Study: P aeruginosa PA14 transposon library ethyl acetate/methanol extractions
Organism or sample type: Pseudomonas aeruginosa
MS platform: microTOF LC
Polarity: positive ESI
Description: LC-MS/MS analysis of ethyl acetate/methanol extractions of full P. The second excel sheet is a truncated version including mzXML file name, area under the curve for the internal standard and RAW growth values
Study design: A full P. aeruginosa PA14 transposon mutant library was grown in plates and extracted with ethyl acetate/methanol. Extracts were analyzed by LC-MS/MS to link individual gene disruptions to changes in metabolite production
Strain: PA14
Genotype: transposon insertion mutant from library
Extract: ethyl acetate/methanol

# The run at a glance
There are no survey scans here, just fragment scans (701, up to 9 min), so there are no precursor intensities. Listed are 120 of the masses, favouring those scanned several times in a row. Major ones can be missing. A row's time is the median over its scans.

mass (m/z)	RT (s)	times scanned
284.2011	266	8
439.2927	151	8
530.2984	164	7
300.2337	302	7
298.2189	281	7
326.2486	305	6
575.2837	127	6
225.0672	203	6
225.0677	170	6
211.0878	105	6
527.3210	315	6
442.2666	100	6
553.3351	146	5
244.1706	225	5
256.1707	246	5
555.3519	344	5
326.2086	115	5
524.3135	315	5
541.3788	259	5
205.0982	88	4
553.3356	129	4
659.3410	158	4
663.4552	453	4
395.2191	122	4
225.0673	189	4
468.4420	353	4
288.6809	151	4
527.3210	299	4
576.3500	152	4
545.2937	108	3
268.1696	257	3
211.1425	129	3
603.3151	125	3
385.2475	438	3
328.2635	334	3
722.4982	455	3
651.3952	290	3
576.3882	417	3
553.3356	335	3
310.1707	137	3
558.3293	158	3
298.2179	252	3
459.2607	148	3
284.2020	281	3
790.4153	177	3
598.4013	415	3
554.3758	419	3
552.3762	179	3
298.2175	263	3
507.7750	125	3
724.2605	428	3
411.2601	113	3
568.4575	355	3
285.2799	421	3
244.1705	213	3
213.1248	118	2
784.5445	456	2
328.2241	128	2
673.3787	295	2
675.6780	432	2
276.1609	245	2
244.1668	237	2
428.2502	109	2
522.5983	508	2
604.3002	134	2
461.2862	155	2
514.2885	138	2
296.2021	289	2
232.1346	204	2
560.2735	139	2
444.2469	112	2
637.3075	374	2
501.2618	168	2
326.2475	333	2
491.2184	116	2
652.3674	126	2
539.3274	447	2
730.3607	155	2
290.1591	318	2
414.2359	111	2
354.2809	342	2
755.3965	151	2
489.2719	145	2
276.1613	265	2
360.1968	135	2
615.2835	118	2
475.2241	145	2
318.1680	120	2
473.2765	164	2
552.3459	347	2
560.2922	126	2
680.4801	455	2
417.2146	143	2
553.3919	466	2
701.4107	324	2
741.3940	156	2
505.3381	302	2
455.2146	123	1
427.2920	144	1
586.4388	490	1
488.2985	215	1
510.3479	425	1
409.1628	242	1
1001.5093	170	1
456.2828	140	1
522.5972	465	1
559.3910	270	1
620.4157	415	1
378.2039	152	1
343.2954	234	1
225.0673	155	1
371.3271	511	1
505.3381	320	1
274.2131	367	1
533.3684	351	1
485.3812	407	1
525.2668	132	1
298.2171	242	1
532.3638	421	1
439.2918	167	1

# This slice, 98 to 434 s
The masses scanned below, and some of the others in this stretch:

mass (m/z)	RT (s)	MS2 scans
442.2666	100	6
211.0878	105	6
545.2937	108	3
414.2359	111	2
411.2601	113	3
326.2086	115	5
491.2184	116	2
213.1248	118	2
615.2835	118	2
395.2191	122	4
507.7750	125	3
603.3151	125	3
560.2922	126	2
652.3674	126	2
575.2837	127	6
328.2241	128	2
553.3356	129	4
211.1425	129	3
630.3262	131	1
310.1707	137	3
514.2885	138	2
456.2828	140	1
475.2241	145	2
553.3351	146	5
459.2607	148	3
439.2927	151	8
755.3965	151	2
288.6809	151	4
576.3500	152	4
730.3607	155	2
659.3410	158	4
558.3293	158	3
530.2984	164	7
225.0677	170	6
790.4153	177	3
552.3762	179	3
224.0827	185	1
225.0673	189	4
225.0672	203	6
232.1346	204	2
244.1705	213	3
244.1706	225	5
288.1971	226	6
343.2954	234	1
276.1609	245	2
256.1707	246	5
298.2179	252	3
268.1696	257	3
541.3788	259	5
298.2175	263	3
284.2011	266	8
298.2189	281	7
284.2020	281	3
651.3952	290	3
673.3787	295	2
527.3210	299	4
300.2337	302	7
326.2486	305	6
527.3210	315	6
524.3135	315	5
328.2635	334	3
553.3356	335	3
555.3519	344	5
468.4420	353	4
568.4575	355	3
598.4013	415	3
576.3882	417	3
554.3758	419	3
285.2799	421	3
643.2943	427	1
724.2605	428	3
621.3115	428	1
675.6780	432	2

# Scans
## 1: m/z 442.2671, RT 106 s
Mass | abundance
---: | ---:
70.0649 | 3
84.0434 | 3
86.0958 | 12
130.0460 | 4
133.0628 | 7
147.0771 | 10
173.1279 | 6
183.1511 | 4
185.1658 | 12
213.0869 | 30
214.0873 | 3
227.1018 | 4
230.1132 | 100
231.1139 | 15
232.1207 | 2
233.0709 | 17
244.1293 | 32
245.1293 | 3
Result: Likely formula C20H35N5O6 ([M+H]+, ion C20H36N5O6+).
Peak formulas, by exact mass:
m/z 244.1293 C10H18N3O4+
m/z 233.0709 C15H9N2O+
m/z 230.1132 C9H16N3O4+
m/z 213.0869 C9H13N2O4+
m/z 185.1658 C10H21N2O+
m/z 183.1511 C10H19N2O+
m/z 173.1279 C8H17N2O2+
m/z 147.0771 C5H11N2O3+
m/z 86.0958 C5H12N+
Chance of each structure for C20H35N5O6 [M+H]+:
8% CCC(C)C(N)C(=O)NC(C(=O)N1CCCC1C(=O)NC(CC(N)=O)C(=O)O)C(C)C (in silico)
4% CC(C)CC(N)C(=O)NC(C(=O)N1CCCC1C(=O)NC(CC(N)=O)C(=O)O)C(C)C (in silico)
88% none of these

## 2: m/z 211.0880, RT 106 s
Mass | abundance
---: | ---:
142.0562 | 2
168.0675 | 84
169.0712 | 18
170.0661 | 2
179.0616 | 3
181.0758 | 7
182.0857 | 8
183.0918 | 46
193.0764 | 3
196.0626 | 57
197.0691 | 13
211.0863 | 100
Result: [M+H]+ of C13H10N2O: Pyocyanin, C[n+]1c2ccccc2nc2c([O-])cccc21. Likely class: Diazanaphthalenes.
Peak formulas, by exact mass:
m/z 211.0863 C13H11N2O+ (precursor)
m/z 197.0691 C12H9N2O+ (loss of CH2)
m/z 183.0918 C12H11N2+ (loss of CO)
m/z 181.0758 C12H9N2+ (loss of CH2O)
Chance of each structure for C13H10N2O [M+H]+:
90% Pyocyanin, C[n+]1c2ccccc2nc2c([O-])cccc21
10% none of these

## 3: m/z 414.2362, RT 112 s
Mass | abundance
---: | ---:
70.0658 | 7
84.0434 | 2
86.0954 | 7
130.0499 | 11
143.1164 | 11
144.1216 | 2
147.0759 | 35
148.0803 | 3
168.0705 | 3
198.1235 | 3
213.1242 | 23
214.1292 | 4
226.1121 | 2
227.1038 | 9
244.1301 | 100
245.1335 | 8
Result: Likely formula C18H31N5O6 ([M+H]+, ion C18H32N5O6+). Likely class: Polypeptides.
Peak formulas, by exact mass:
m/z 244.1301 C10H18N3O4+
m/z 227.1038 C10H15N2O4+
m/z 213.1242 C10H17N2O3+
m/z 147.0759 C5H11N2O3+
m/z 130.0499 C5H8NO3+
m/z 86.0954 C5H12N+
m/z 70.0658 C4H8N+
Chance of each structure for C18H31N5O6 [M+H]+:
11% CCC(C)C(NC(=O)CN)C(=O)N1CCCC1C(=O)NC(CCC(N)=O)C(=O)O (in silico)
5% CC(C)CC(NC(=O)CN)C(=O)N1CCCC1C(=O)NC(CCC(N)=O)C(=O)O (in silico)
84% none of these

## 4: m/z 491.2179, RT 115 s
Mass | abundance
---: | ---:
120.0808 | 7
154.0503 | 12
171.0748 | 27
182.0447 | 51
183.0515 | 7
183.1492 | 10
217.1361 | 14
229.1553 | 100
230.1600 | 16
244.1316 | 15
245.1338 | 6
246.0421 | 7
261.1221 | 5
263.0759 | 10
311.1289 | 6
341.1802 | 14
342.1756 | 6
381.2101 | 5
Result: Likely formula C20H34N4O8S ([M+H]+, ion C20H35N4O8S+). Likely class: Polypeptides.
Peak formulas, by exact mass:
m/z 342.1756 C17H28NO4S+
m/z 229.1553 C11H21N2O3+
m/z 217.1361 C10H21N2OS+
m/z 183.1492 C10H19N2O+
m/z 182.0447 C8H8NO4+
m/z 171.0748 C7H11N2O3+
m/z 154.0503 C7H8NO3+
m/z 120.0808 C8H10N+

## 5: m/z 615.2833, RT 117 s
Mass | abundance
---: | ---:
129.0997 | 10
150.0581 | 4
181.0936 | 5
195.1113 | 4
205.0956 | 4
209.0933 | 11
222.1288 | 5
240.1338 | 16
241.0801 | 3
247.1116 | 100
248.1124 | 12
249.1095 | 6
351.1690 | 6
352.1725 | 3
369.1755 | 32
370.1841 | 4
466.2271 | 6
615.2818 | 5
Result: Likely formula C26H42N6O9S ([M+H]+, ion C26H43N6O9S+).
Peak formulas, by exact mass:
m/z 615.2818 C26H43N6O9S+ (precursor)
m/z 240.1338 C11H18N3O3+
m/z 181.0936 C4H13N4O4+
Chance of each structure for C26H42N6O9S [M+H]+:
22% CSCCC(NC(=O)C1CCCN1C(=O)C(CCC(=O)O)NC(=O)C(CCCCN)NC(=O)C1CCC(=O)N1)C(=O)O (in silico)
78% none of these

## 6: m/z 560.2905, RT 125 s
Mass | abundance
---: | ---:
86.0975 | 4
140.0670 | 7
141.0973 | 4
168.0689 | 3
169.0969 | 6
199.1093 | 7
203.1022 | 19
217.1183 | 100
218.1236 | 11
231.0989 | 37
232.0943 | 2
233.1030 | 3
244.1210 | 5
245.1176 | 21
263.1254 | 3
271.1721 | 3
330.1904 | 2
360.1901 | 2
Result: The ion is C24H42N5O10+. Likely class: Polypeptides.
Peak formulas, by exact mass:
m/z 245.1176 C15H17O3+
m/z 244.1210 C12H14N5O+
m/z 217.1183 C9H17N2O4+
m/z 203.1022 C8H15N2O4+
m/z 199.1093 C9H15N2O3+
m/z 169.0969 C8H13N2O2+

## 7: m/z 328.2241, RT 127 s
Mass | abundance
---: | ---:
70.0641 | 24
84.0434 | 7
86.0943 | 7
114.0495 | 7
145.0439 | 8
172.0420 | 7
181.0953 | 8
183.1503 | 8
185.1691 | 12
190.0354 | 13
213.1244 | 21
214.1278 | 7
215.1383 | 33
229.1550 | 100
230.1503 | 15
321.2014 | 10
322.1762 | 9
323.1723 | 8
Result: The ion is C16H30N3O4+.
Peak formulas, by exact mass:
m/z 230.1503 C10H20N3O3+ (loss of C6H10O)
m/z 229.1550 C11H21N2O3+ (loss of C5H9NO)
m/z 215.1383 C10H19N2O3+
m/z 213.1244 C10H17N2O3+
m/z 183.1503 C10H19N2O+
m/z 181.0953 C9H13N2O2+
m/z 84.0434 C4H6NO+
m/z 70.0641 C4H8N+
Chance of each structure for C16H29N3O4 [M+H]+:
20% Diprotin B, CC(C)CC(NC(=O)C1CCCN1C(=O)C(N)C(C)C)C(=O)O
18% CCC(C)C(NC(=O)C1CCCN1C(=O)C(N)C(C)C)C(=O)O
9% Ile-Pro-Val, CCC(C)C(N)C(=O)N1CCCC1C(=O)NC(C(=O)O)C(C)C
53% none of these

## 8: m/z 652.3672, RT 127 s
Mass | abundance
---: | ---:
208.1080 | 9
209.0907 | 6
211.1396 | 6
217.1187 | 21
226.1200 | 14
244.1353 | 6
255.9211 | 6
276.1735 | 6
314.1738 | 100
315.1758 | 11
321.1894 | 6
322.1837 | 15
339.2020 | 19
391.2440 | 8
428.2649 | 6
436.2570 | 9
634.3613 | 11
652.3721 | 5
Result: Likely formula C30H49N7O9 ([M+H]+, ion C30H50N7O9+). Likely class: Polypeptides.
Peak formulas, by exact mass:
m/z 652.3721 C30H50N7O9+ (precursor)
m/z 634.3613 C30H48N7O8+ (loss of H2O)
m/z 211.1396 C6H19N4O4+
m/z 209.0907 C10H13N2O3+
m/z 208.1080 C10H14N3O2+
Chance of each structure for C30H49N7O9 [M+H]+:
8% CC(C)CC(NC(=O)C1CCCN1C(=O)C(N)CCC(N)=O)C(=O)N1CCCC1C(=O)N1CCCC1C(=O)NC(C(=O)O)C(C)O (in silico)
4% CCC(C)C(NC(=O)C1CCCN1C(=O)C(N)CCC(N)=O)C(=O)N1CCCC1C(=O)N1CCCC1C(=O)NC(C(=O)O)C(C)O (in silico)
88% none of these

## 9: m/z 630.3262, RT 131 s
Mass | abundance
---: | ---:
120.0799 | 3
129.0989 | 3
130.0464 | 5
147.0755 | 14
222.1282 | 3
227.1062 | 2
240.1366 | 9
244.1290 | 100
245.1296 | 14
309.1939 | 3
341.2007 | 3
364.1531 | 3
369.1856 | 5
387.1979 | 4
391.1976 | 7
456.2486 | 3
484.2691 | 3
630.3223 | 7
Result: Likely formula C30H43N7O8 ([M+H]+, ion C30H44N7O8+). Likely class: Polypeptides.
Peak formulas, by exact mass:
m/z 630.3223 C30H44N7O8+ (precursor)
m/z 369.1856 C15H25N6O5+
m/z 147.0755 C5H11N2O3+
Chance of each structure for C30H43N7O8 [M+H]+:
23% NCCCCC(NC(=O)C1CCC(=O)N1)C(=O)NC(Cc1ccccc1)C(=O)N1CCCC1C(=O)NC(CCC(N)=O)C(=O)O (in silico)
77% none of these

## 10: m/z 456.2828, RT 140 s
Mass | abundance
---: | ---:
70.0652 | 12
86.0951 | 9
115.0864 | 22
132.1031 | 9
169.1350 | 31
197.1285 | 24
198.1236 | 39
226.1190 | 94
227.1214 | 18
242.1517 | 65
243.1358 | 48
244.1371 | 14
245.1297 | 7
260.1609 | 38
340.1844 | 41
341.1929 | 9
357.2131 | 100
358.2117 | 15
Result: Likely formula C21H37N5O6 ([M+H]+, ion C21H38N5O6+).
Peak formulas, by exact mass:
m/z 357.2131 C16H29N4O5+ (loss of C5H9NO)
m/z 341.1929 C18H29O6+
m/z 340.1844 C16H26N3O5+
m/z 260.1609 C11H22N3O4+
m/z 226.1190 C10H16N3O3+
m/z 198.1236 C9H16N3O2+
m/z 197.1285 C10H17N2O2+
m/z 169.1350 C9H17N2O+
m/z 132.1031 C6H14NO2+
m/z 115.0864 C5H11N2O+
m/z 86.0951 C5H12N+
m/z 70.0652 C4H8N+
Chance of each structure for C21H37N5O6 [M+H]+:
15% CC(C)CC(NC(=O)C(CCC(N)=O)NC(=O)C1CCCN1C(=O)C(N)C(C)C)C(=O)O (in silico)
5% CCC(C)C(NC(=O)C(CCC(N)=O)NC(=O)C1CCCN1C(=O)C(N)C(C)C)C(=O)O (in silico)
80% none of these

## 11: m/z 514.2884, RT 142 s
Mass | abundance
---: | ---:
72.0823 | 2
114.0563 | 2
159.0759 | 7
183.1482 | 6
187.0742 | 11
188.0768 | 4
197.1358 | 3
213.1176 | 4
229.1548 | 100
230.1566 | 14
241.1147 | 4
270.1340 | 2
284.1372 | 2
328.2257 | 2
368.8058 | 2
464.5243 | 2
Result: The ion is C23H40N5O8+.
Peak formulas, by exact mass:
m/z 229.1548 C11H21N2O3+
m/z 213.1176 C5H17N4O5+
m/z 187.0742 C12H11O2+
m/z 183.1482 C10H19N2O+
m/z 159.0759 C6H11N2O3+

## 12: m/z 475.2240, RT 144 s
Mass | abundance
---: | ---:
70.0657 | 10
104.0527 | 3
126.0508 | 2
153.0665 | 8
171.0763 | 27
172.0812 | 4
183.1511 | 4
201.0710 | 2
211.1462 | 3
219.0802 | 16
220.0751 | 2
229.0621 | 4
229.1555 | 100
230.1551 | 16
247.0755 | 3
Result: The ion is C20H35N4O7S+.
Peak formulas, by exact mass:
m/z 229.1555 C11H21N2O3+
m/z 183.1511 C10H19N2O+
m/z 171.0763 C7H11N2O3+
m/z 153.0665 C7H9N2O2+
m/z 70.0657 C4H8N+

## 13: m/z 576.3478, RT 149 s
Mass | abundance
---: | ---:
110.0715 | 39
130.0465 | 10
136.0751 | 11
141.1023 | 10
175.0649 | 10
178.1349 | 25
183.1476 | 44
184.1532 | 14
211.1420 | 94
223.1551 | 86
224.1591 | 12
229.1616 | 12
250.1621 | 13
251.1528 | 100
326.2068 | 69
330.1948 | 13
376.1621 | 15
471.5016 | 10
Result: Likely formula C28H45N7O6 ([M+H]+, ion C28H46N7O6+). Likely class: Polypeptides.
Peak formulas, by exact mass:
m/z 376.1621 C17H22N5O5+
m/z 178.1349 C10H16N3+
m/z 141.1023 C7H13N2O+
m/z 136.0751 C8H10NO+
m/z 110.0715 C5H8N3+
Chance of each structure for C28H45N7O6 [M+H]+:
13% CC(C)CC(NC(=O)C1CCCN1C(=O)C(CC(C)C)NC(=O)C(N)Cc1cnc[nH]1)C(=O)N1CCCC1C(=O)O
4% CCC(C)C(NC(=O)C1CCCN1C(=O)C(NC(=O)C(N)Cc1cnc[nH]1)C(C)CC)C(=O)N1CCCC1C(=O)O (in silico)
3% CCC(C)C(NC(=O)C(N)Cc1cnc[nH]1)C(=O)N1CCCC1C(=O)NC(CC(C)C)C(=O)N1CCCC1C(=O)O (in silico)
80% none of these

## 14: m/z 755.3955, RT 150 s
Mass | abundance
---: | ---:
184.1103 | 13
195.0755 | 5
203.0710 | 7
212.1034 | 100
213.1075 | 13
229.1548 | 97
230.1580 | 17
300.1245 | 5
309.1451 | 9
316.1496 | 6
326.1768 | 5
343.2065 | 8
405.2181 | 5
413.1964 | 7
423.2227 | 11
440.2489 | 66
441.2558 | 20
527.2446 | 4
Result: Likely formula C33H54N8O12 ([M+H]+, ion C33H55N8O12+).
Peak formulas, by exact mass:
m/z 229.1548 C11H21N2O3+
m/z 212.1034 C9H14N3O3+
m/z 184.1103 C13H14N+

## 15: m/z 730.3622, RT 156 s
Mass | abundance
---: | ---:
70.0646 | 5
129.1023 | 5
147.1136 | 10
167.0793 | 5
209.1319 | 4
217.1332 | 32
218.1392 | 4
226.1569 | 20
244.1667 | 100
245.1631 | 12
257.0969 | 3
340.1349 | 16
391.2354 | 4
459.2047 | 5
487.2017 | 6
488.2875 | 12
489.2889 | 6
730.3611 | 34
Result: Likely formula C35H51N7O8S ([M+H]+, ion C35H52N7O8S+). Likely class: Polypeptides.
Peak formulas, by exact mass:
m/z 730.3611 C35H52N7O8S+ (precursor)
m/z 217.1332 C13H17N2O+
m/z 147.1136 C6H15N2O2+
m/z 129.1023 C6H13N2O+
m/z 70.0646 C4H8N+
Chance of each structure for C35H51N7O8S [M+H]+:
22% CSCCC(NC(=O)C1CCC(=O)N1)C(=O)N1CCCC1C(=O)NC(Cc1ccccc1)C(=O)N1CCCC1C(=O)NC(CCCCN)C(=O)O (in silico)
78% none of these

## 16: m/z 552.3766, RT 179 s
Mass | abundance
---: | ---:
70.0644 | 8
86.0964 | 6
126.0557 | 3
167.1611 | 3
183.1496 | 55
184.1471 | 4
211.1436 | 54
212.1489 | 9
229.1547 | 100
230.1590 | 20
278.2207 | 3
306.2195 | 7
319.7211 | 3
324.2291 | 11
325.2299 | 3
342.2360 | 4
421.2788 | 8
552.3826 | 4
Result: Likely formula C28H49N5O6 ([M+H]+, ion C28H50N5O6+).
Peak formulas, by exact mass:
m/z 421.2788 C22H37N4O4+
m/z 324.2291 C17H30N3O3+
m/z 306.2195 C17H28N3O2+
m/z 229.1547 C11H21N2O3+
m/z 211.1436 C11H19N2O2+
m/z 183.1496 C10H19N2O+
m/z 86.0964 C5H12N+
m/z 70.0644 C4H8N+
Chance of each structure for C28H49N5O6 [M+H]+:
33% CC(C)CC(N)C(=O)N1CCCC1C(=O)NC(CC(C)C)C(=O)N1CCCC1C(=O)NC(CC(C)C)C(=O)O
10% CCC(C)C(N)C(=O)N1CCCC1C(=O)NC(C(=O)N1CCCC1C(=O)NC(C(=O)O)C(C)CC)C(C)CC (in silico)
57% none of these

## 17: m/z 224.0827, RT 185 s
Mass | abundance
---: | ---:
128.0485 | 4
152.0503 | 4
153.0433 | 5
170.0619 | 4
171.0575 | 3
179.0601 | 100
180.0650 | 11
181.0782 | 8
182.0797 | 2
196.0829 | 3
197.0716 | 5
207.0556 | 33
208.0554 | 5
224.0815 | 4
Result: Likely formula C13H9N3O ([M+H]+, ion C13H10N3O+).
Peak formulas, by exact mass:
m/z 224.0815 C13H10N3O+ (precursor)
m/z 207.0556 C13H7N2O+ (loss of NH3)
m/z 197.0716 C12H9N2O+ (loss of HCN)
m/z 179.0601 C12H7N2+ (loss of CH3NO)
m/z 170.0619 C11H8NO+ (loss of C2H2N2)
Chance of each structure for C13H9N3O [M+H]+:
45% phenazine-1-carboxamide, NC(=O)c1cccc2nc3ccccc3nc12
55% none of these

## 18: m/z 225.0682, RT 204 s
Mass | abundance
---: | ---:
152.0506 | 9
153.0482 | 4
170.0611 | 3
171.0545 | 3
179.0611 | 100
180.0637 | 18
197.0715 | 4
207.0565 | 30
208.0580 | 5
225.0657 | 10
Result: [M+H]+ of C13H8N2O2: phenazine-1-carboxylic acid, O=C(O)c1cccc2nc3ccccc3nc12. Likely class: Diazanaphthalenes.
Peak formulas, by exact mass:
m/z 225.0657 C13H9N2O2+ (precursor)
m/z 207.0565 C13H7N2O+ (loss of H2O)
m/z 179.0611 C12H7N2+ (loss of CH2O2)
m/z 152.0506 C11H6N+ (loss of C2H3NO2)
Chance of each structure for C13H8N2O2 [M+H]+:
96% phenazine-1-carboxylic acid, O=C(O)c1cccc2nc3ccccc3nc12
4% none of these

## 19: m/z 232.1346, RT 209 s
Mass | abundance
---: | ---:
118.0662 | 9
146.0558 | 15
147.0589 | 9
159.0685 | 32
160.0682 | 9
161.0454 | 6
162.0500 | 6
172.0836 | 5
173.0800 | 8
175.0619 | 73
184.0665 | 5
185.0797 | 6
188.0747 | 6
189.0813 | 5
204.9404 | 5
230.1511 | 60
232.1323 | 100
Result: Likely formula C14H17NO2 ([M+H]+, ion C14H18NO2+). Likely class: Quinolines and derivatives.
Peak formulas, by exact mass:
m/z 232.1323 C14H18NO2+ (precursor)
m/z 118.0662 C8H8N+

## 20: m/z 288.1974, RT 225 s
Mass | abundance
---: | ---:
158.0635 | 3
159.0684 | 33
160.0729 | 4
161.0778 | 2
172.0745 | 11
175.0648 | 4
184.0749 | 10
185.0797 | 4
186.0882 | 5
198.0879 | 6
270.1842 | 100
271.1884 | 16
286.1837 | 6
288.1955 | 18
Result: The ion is C18H26NO2+. Likely class: Quinolines and derivatives.
Peak formulas, by exact mass:
m/z 288.1955 C18H26NO2+ (precursor)
m/z 270.1842 C18H24NO+ (loss of H2O)
m/z 172.0745 C11H10NO+

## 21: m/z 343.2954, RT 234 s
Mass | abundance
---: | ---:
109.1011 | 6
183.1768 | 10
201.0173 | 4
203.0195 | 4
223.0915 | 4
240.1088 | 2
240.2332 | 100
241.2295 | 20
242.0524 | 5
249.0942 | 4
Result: The ion is C19H39N2O3+. Likely class: Carboxylic acids and derivatives.
Peak formulas, by exact mass:
m/z 241.2295 C14H29N2O+
m/z 240.2332 C15H30NO+
m/z 109.1011 C8H13+

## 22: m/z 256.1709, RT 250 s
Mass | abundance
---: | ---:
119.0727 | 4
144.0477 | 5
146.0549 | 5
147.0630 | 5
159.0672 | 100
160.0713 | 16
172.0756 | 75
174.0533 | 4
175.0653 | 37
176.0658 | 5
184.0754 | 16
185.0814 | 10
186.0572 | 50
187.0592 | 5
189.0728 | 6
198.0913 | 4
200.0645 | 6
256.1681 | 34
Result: The ion is C17H22NO+. Likely class: Quinolines and derivatives. May be an in-source fragment.
Peak formulas, by exact mass:
m/z 256.1681 C17H22NO+ (precursor)
m/z 198.0913 C13H12NO+ (loss of C4H10)
m/z 184.0754 C12H10NO+ (loss of C5H12)
m/z 172.0756 C11H10NO+ (loss of C6H12)

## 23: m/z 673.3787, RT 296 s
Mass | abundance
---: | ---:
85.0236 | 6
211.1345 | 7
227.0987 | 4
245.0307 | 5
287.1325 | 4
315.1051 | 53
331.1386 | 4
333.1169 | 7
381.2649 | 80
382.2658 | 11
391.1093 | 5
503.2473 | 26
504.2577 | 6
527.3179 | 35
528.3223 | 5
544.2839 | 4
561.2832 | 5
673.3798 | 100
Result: [M+Na]+ of C32H58O13; a weak lead is Rha-Rha-C10-C10, CCCCCCCC(CC(=O)O)OC(=O)CC(CCCCCCC)OC1OC(C)C(O)C(O)C1OC1OC(C)C(O)C(O)C1O or something close to it. Likely class: Fatty Acyls.
Peak formulas, by exact mass:
m/z 673.3798 C32H58NaO13+ (precursor)
m/z 561.2832 C25H46NaO12+
m/z 527.3179 C26H48NaO9+
m/z 287.1325 C10H23O9+
m/z 245.0307 C9H9O8+
m/z 211.1345 C12H19O3+

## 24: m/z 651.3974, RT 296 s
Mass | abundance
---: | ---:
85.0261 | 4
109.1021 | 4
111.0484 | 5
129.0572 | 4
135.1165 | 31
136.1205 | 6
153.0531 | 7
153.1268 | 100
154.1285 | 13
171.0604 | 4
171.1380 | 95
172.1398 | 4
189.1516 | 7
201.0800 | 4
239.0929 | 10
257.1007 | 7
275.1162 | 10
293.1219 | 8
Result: Elutes with scan 23, and the two masses fit one molecule, C32H58O13, as [M+Na]+ there and [M+H]+ here. That would make the ion C32H59O13+.
Peak formulas, by exact mass:
m/z 293.1219 C12H21O8+
m/z 257.1007 C12H17O6+
m/z 239.0929 C12H15O5+
m/z 171.1380 C10H19O2+
m/z 153.1268 C10H17O+
m/z 153.0531 C8H9O3+
m/z 135.1165 C10H15+
m/z 109.1021 C8H13+

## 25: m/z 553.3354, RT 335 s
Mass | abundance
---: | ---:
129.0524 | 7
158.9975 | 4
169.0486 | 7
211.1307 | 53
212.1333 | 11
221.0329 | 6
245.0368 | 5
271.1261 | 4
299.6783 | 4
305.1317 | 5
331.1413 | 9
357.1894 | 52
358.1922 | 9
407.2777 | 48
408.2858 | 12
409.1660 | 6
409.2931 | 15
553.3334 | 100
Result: Likely formula C28H50O9 ([M+Na]+, ion C28H50NaO9+). Likely class: Fatty Acyls.
Peak formulas, by exact mass:
m/z 553.3334 C28H50NaO9+ (precursor)
m/z 407.2777 C22H40NaO5+
m/z 331.1413 C15H23O8+
m/z 129.0524 C4H10NaO3+
Chance of each structure for C28H50O9 [M+Na]+:
19% CCCCCCC=CCC(CC(=O)OC(CCCCCCC)CC(=O)O)OC1OC(C)C(O)C(O)C1O
10% CCCCCCCC=CC(CC(=O)O)OC(=O)CC(CCCCCCC)OC1OC(C)C(O)C(O)C1O (in silico)
71% none of these

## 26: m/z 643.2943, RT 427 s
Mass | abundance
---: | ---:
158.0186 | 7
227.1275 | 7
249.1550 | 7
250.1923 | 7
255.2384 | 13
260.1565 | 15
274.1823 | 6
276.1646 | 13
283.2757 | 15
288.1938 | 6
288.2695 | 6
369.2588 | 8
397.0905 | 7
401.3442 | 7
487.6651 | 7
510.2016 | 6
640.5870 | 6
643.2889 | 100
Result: Likely formula C33H50O7P2 ([M+Na]+, ion C33H50NaO7P2+). This ion alone may not settle the call.
Peak formulas, by exact mass:
m/z 643.2889 C33H50NaO7P2+ (precursor)
m/z 401.3442 C27H45O2+
m/z 397.0905 C16H24NaO6P2+

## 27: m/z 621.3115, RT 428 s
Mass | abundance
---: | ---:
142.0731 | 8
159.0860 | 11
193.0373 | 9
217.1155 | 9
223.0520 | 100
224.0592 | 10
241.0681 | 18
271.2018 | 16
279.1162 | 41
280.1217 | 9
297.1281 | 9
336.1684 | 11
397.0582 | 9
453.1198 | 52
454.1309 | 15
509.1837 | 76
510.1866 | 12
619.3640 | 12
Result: Appears at about the same time as scan 26, and together they fit one molecule, C33H50O7P2, as [M+Na]+ there and [M+H]+ here. So this ion is probably C33H51O7P2+.
Peak formulas, by exact mass:
m/z 509.1837 C25H35O7P2+
m/z 453.1198 C21H27O7P2+
m/z 397.0582 C17H19O7P2+
m/z 193.0373 C3H15O5P2+
Chance of each structure for C33H50O7P2 [M+H]+:
45% CC(C)(C)c1ccc(OP2OCC3(CO2)COP(=O)(Oc2ccc(C(C)(C)C)cc2C(C)(C)C)OC3)c(C(C)(C)C)c1
55% none of these

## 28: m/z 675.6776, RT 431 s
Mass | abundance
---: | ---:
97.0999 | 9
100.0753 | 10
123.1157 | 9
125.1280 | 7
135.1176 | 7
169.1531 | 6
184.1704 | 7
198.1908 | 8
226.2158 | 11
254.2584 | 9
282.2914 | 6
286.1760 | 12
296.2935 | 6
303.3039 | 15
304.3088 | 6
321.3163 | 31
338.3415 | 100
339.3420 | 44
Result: The ion is C44H87N2O2+.
Peak formulas, by exact mass:
m/z 338.3415 C22H44NO+
m/z 321.3163 C22H41O+
m/z 296.2935 C19H38NO+
m/z 226.2158 C14H28NO+
m/z 184.1704 C11H22NO+
m/z 135.1176 C10H15+
m/z 123.1157 C9H15+
m/z 100.0753 C5H10NO+
m/z 97.0999 C7H13+

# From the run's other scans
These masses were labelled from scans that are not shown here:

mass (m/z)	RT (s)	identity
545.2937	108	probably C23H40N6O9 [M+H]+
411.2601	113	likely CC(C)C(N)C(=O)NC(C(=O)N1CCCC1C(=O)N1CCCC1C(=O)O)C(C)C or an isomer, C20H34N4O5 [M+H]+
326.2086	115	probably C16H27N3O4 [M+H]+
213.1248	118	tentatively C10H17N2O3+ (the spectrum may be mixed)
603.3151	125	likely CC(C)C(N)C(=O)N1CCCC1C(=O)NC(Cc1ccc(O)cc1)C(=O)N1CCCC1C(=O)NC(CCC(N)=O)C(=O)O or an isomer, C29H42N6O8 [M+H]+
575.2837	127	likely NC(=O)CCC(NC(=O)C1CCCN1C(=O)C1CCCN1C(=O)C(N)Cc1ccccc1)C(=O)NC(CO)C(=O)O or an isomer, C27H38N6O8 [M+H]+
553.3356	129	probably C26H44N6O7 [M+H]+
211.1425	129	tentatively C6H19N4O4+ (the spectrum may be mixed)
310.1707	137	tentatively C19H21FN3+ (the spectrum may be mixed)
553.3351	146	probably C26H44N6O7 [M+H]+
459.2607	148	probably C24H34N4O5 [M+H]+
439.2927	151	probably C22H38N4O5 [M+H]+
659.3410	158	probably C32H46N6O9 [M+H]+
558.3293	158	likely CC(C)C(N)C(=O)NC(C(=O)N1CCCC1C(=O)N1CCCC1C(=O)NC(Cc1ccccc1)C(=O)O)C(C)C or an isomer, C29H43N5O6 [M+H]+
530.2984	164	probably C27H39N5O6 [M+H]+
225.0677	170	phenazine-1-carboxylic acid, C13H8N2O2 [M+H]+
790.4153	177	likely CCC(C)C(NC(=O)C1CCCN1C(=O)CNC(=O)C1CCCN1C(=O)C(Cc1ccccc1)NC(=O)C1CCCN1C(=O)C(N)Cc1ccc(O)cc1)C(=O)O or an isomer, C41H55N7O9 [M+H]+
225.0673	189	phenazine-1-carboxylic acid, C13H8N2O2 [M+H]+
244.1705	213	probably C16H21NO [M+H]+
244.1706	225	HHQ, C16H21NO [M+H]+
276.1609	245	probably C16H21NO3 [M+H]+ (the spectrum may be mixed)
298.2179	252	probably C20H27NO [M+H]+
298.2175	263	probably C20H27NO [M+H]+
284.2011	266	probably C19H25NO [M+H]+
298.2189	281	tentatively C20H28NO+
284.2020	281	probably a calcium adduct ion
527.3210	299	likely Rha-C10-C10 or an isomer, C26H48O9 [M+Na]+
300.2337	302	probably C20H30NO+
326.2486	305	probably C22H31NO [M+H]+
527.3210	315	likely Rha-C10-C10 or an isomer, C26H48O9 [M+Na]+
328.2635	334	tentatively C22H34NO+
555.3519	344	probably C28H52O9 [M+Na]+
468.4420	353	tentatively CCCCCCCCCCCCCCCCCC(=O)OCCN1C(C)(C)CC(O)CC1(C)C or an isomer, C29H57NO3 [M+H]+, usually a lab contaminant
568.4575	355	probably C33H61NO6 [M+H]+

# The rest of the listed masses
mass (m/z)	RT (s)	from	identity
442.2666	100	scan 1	probably C20H35N5O6 [M+H]+
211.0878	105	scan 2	Pyocyanin, C13H10N2O [M+H]+
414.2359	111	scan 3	probably C18H31N5O6 [M+H]+
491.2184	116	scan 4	probably C20H34N4O8S [M+H]+
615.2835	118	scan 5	probably C26H42N6O9S [M+H]+
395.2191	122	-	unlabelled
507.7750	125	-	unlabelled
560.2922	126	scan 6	C24H42N5O10+
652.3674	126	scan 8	probably C30H49N7O9 [M+H]+
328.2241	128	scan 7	C16H30N3O4+
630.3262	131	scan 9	probably C30H43N7O8 [M+H]+
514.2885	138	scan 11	C23H40N5O8+
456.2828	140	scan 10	probably C21H37N5O6 [M+H]+
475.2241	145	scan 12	C20H35N4O7S+
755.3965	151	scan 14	probably C33H54N8O12 [M+H]+
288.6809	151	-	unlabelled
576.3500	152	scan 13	probably C28H45N7O6 [M+H]+
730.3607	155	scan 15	probably C35H51N7O8S [M+H]+
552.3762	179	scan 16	probably C28H49N5O6 [M+H]+
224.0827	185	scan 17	probably C13H9N3O [M+H]+
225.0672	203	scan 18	phenazine-1-carboxylic acid, C13H8N2O2 [M+H]+
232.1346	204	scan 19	probably C14H17NO2 [M+H]+
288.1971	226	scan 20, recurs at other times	C18H26NO2+ (perhaps background, or a peak's tail)
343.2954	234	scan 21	C19H39N2O3+
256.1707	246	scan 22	C17H22NO+
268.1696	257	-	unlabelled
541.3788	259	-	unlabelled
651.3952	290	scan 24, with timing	probably [M+H]+ of the molecule that gives 673.3787 (tentatively Rha-Rha-C10-C10 or an isomer)
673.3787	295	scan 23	tentatively Rha-Rha-C10-C10 or an isomer, C32H58O13 [M+Na]+
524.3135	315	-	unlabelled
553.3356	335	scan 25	probably C28H50O9 [M+Na]+
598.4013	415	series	probably a PEG-type polymer or detergent, one of a series with steps of C2H4O
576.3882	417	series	probably a PEG-type polymer or detergent, one of a series with steps of C2H4O
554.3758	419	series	probably a PEG-type polymer or detergent, one of a series with steps of C2H4O
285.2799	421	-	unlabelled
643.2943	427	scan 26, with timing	probably [M+Na]+ of the molecule that gives 621.3115 (C33H50O7P2)
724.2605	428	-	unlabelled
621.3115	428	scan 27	probably C33H50O7P2 [M+H]+
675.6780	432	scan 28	C44H87N2O2+

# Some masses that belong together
- At 295 s, 2 masses probably come from one molecule, tentatively Rha-Rha-C10-C10 or an isomer (C32H58O13): 673.3787 [M+Na]+ and 651.3952 [M+H]+.
- At 428 s, 2 masses probably come from one molecule, C33H50O7P2: 621.3115 [M+H]+ and 643.2943 [M+Na]+.